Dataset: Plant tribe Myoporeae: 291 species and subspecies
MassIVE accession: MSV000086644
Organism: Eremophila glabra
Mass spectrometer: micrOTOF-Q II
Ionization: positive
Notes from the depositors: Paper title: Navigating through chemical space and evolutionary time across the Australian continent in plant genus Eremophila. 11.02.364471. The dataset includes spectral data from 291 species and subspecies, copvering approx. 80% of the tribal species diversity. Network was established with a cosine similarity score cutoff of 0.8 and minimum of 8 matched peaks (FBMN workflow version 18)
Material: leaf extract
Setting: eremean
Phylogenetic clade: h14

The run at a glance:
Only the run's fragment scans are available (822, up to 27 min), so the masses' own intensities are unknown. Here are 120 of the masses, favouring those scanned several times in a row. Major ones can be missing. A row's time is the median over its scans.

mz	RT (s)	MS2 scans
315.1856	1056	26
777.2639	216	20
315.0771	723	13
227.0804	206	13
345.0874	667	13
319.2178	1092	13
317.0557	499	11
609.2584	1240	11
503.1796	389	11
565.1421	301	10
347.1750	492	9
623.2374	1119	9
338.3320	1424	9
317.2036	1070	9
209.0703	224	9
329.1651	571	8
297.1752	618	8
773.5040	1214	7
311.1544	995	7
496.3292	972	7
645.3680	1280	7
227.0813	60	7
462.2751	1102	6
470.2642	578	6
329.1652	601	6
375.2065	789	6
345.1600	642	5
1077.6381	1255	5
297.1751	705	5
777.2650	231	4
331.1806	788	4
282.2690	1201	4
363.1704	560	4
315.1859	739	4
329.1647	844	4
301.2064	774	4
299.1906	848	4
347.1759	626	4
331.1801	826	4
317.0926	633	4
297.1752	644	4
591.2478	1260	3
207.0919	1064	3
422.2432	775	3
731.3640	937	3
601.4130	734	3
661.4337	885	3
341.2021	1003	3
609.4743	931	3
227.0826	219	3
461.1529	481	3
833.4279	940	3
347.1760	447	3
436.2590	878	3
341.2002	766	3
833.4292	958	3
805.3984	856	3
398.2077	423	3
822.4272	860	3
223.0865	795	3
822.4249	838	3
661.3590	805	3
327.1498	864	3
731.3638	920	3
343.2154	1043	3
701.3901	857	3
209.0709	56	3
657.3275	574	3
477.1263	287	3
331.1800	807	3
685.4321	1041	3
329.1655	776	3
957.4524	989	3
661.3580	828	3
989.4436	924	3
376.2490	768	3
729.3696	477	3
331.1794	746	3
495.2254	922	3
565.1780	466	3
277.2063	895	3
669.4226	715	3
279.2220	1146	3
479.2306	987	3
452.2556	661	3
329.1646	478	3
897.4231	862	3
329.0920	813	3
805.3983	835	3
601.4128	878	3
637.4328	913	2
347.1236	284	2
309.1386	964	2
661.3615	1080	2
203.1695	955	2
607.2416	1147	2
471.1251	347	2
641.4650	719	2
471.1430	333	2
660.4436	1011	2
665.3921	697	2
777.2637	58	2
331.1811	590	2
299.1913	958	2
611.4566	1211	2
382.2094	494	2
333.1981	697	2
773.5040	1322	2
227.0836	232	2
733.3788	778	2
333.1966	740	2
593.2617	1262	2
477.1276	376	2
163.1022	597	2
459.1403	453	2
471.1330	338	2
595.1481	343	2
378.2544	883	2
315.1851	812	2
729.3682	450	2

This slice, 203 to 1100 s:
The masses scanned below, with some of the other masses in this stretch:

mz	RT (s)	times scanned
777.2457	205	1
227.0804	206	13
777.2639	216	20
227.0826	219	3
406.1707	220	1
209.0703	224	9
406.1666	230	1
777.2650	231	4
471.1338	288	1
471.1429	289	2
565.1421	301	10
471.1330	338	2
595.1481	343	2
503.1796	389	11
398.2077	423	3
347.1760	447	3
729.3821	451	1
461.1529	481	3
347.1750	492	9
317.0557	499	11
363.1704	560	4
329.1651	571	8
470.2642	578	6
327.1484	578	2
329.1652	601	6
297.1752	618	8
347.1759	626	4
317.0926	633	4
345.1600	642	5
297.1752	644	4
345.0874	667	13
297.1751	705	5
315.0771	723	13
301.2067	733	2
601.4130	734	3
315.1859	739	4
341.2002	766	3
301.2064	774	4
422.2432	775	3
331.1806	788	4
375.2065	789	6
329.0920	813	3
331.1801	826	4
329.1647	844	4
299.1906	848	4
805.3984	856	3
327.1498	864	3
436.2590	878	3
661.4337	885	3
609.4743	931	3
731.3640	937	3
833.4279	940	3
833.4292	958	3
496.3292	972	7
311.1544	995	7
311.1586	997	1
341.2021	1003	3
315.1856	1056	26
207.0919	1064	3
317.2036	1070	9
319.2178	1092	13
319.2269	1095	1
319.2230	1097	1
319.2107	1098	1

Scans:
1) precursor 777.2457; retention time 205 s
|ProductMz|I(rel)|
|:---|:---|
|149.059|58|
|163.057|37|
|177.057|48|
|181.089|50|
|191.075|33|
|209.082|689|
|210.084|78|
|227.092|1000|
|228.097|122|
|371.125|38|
Ion formula probably C33H45O21+. Confidence 0.66.
Annotated peaks: m/z 149.059 C9H9O2+; m/z 209.082 C11H13O4+; m/z 227.092 C11H15O5+

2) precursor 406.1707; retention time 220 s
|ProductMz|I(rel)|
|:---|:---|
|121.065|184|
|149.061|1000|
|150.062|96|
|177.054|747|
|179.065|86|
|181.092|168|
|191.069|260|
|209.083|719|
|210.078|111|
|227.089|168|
The ion is C17H28NO10+. Confidence 0.97. Class: Prenol lipids.
Annotated peaks: m/z 121.065 C8H9O+; m/z 149.061 C9H9O2+; m/z 177.054 C10H9O3+; m/z 191.069 C11H11O3+; m/z 210.078 C10H12NO4+; m/z 227.089 C11H15O5+

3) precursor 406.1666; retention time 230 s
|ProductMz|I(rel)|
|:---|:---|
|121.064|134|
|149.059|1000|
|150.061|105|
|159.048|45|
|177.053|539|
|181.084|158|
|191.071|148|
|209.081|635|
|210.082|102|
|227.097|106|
Tentatively Geniposide, COC(=O)C1=COC(OC2OC(CO)C(O)C(O)C2O)C2C(CO)=CCC12 or a related isomer (C17H24O10, [M+NH4]+). A better scan would help confirm this. Confidence 0.60.
Annotated peaks: m/z 121.064 C8H9O+; m/z 149.059 C9H9O2+; m/z 177.053 C10H9O3+; m/z 181.084 C10H13O3+; m/z 191.071 C11H11O3+; m/z 209.081 C11H13O4+

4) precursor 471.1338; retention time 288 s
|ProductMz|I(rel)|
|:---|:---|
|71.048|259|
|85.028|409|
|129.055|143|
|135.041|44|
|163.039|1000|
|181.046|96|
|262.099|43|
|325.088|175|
Likely metal adduct ion. Confidence 0.58.

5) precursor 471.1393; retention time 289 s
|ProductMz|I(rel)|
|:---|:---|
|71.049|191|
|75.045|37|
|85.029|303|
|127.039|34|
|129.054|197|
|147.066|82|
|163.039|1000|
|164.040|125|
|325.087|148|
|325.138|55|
Likely metal adduct ion. Confidence 0.58.

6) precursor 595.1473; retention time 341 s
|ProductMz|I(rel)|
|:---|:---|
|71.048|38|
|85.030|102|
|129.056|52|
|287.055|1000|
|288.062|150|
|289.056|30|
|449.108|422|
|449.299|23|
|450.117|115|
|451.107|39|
Ion C30H27O13+, likely [M+H]+ of C30H26O13; structure open. Confidence 0.73. Class: Flavonoids.
Annotated peaks: m/z 85.030 C4H5O2+; m/z 129.056 C6H9O3+; m/z 287.055 C15H11O6+; m/z 449.108 C21H21O11+
Possible structures for C30H26O13 [M+H]+ (probability): 0.10 Tiliroside, O=C(C=Cc1ccc(O)cc1)OCC1OC(Oc2c(-c3ccc(O)cc3)oc3cc(O)cc(O)c3c2=O)C(O)C(O)C1O; 0.05 buddlenoid A, O=C(C=Cc1ccc(O)cc1)OCC1OC(Oc2cc(O)c3c(=O)c(O)c(-c4ccc(O)cc4)oc3c2)C(O)C(O)C1O; 0.04 O=C(C=Cc1ccc(O)cc1)OCC1OC(Oc2cc3c(O)cc(=O)cc-3oc2-c2ccc(O)c(O)c2)C(O)C(O)C1O; 0.03 7-O-(4-Hydroxycinnamoyl) astragalin, O=C(C=Cc1ccc(O)cc1)Oc1cc(O)c2c(=O)c(OC3OC(CO)C(O)C(O)C3O)c(-c3ccc(O)cc3)oc2c1; 0.78 other

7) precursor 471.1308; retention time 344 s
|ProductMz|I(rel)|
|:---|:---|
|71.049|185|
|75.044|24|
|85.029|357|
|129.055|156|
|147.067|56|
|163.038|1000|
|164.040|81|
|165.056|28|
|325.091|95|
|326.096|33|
Likely metal adduct ion. Confidence 0.58.

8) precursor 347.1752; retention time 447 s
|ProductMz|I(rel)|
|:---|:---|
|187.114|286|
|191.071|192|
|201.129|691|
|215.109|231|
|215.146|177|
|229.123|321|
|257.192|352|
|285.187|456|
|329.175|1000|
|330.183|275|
Probably not a sample metabolite as such: calcium adduct ion, CaC18H29NO3+. Confidence 0.55.

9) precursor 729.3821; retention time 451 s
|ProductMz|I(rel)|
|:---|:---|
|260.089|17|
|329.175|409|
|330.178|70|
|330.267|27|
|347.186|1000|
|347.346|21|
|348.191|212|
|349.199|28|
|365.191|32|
The ion is C40H57O12+. Confidence 0.91.
Annotated peaks: m/z 329.175 C20H25O4+; m/z 347.186 C20H27O5+

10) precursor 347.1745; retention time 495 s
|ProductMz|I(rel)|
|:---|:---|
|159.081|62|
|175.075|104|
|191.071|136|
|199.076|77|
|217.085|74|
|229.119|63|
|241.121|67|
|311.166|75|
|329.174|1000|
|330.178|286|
Probably not a sample metabolite as such: calcium adduct ion, CaC13H32O6Na+. Confidence 0.54.

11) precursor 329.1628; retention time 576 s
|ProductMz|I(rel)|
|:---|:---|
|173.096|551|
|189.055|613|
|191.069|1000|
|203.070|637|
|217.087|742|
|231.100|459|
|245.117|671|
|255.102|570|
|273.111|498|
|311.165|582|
Likely metal adduct ion. Confidence 0.50.

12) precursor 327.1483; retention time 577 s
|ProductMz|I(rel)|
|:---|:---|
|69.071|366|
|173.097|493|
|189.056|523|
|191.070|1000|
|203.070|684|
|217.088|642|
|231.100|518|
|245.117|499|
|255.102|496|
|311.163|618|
Probably not a sample metabolite as such: calcium adduct ion, CaC18H25NO2+. Confidence 0.66.

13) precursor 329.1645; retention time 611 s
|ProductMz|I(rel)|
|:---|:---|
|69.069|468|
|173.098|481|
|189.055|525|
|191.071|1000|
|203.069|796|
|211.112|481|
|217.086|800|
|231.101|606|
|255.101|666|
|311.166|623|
Likely metal adduct ion. Confidence 0.50.

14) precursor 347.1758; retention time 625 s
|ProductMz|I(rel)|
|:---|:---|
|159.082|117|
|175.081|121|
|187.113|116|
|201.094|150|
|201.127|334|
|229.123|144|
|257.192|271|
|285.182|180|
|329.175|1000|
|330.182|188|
Probably not a sample metabolite as such: calcium adduct ion, CaC18H29NO3+. Confidence 0.55.

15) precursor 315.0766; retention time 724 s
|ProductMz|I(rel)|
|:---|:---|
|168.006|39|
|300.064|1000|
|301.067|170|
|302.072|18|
Likely metal adduct ion. Confidence 0.62.

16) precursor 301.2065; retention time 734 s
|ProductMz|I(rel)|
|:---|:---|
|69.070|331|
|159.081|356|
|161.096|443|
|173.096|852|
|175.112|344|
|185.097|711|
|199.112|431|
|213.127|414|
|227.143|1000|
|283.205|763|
Probably not a sample metabolite as such: calcium adduct ion, CaC18H31N+. Confidence 0.57.

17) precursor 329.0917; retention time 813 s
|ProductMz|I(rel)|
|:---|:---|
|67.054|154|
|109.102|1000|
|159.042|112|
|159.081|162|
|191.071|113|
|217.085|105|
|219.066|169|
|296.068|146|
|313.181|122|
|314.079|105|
Probably not a sample metabolite as such: calcium adduct ion, CaC13H21O7+. Confidence 0.55.

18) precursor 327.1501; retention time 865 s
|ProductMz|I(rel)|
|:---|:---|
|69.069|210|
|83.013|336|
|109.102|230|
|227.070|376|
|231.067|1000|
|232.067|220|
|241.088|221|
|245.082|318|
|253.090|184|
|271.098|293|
Likely metal adduct ion. Confidence 0.57.

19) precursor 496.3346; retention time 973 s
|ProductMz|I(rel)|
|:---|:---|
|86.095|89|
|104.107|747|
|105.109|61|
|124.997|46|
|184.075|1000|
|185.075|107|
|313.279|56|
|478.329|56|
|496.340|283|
The ion is C24H51NO7P+. Confidence 0.99. Class: Glycerophospholipids.
Annotated peaks: m/z 86.095 C5H12N+; m/z 104.107 C5H14NO+; m/z 478.329 C24H49NO6P+ (H2O lost); m/z 496.340 precursor

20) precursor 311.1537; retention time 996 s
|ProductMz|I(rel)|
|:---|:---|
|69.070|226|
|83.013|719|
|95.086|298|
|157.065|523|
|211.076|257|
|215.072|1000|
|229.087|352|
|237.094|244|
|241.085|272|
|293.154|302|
Probably not a sample metabolite as such: calcium adduct ion, CaC15H27O4+. Confidence 0.54.

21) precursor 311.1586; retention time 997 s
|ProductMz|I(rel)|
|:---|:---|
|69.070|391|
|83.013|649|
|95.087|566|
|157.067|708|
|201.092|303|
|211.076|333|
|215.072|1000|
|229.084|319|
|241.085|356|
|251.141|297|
Probably not a sample metabolite as such: calcium adduct ion, CaC15H27O4+. Confidence 0.54.

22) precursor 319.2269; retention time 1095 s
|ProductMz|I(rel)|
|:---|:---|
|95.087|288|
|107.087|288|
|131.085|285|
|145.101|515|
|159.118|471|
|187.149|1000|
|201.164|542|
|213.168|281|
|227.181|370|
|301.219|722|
The ion is C20H31O3+. Confidence 1.00.
Annotated peaks: m/z 95.087 C7H11+; m/z 107.087 C8H11+; m/z 131.085 C10H11+; m/z 145.101 C11H13+; m/z 159.118 C12H15+; m/z 187.149 C14H19+; m/z 201.164 C15H21+; m/z 227.181 C17H23+ (C3H8O3 lost); m/z 301.219 C20H29O2+ (H2O lost)

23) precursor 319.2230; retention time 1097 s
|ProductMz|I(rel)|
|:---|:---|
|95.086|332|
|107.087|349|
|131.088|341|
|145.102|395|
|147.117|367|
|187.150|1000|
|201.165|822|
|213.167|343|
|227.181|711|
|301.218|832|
Ion formula probably C20H31O3+. Confidence 0.80.
Annotated peaks: m/z 95.086 C7H11+; m/z 107.087 C8H11+; m/z 145.102 C11H13+; m/z 147.117 C11H15+; m/z 187.150 C14H19+; m/z 201.165 C15H21+; m/z 227.181 C17H23+ (C3H8O3 lost); m/z 301.218 C20H29O2+ (H2O lost)

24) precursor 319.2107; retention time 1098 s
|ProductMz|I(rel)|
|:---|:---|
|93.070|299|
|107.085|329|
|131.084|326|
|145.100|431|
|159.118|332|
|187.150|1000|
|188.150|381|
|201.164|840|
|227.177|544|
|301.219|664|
Ion formula probably C16H31O6+. This spectrum alone may not be enough to confirm it.

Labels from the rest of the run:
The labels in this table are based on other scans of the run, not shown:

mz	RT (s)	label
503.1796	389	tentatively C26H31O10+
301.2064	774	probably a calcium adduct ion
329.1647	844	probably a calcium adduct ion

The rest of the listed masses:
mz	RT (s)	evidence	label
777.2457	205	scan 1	tentatively C33H45O21+
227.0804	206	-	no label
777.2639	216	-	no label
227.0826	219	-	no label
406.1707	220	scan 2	C17H28NO10+
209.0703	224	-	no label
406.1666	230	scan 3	tentatively Geniposide or an isomer, C17H24O10 [M+NH4]+
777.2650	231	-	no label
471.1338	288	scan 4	probably a metal adduct ion
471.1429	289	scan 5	probably a metal adduct ion
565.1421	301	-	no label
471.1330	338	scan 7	probably a metal adduct ion
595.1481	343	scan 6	probably C30H26O13 [M+H]+
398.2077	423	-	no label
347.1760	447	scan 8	probably a calcium adduct ion
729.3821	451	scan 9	C40H57O12+
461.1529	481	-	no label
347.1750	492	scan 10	probably a calcium adduct ion
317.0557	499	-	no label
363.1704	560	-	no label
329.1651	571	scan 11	probably a metal adduct ion
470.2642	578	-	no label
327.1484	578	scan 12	probably a calcium adduct ion
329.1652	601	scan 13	probably a metal adduct ion
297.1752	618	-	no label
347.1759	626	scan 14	probably a calcium adduct ion
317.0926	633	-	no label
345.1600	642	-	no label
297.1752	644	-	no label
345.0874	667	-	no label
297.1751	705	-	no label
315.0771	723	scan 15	probably a metal adduct ion
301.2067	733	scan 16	probably a calcium adduct ion
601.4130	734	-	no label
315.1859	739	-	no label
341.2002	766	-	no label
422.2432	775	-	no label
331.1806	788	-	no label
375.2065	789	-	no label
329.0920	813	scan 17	probably a calcium adduct ion
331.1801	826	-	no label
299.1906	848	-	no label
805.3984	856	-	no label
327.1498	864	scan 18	probably a metal adduct ion
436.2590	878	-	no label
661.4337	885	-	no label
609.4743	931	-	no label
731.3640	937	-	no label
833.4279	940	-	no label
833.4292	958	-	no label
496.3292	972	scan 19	C24H51NO7P+
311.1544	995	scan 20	probably a calcium adduct ion
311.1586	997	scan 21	probably a calcium adduct ion
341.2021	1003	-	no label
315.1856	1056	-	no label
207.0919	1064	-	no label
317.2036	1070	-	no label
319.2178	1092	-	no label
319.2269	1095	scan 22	C20H31O3+
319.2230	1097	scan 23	tentatively C20H31O3+
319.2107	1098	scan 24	tentatively C16H31O6+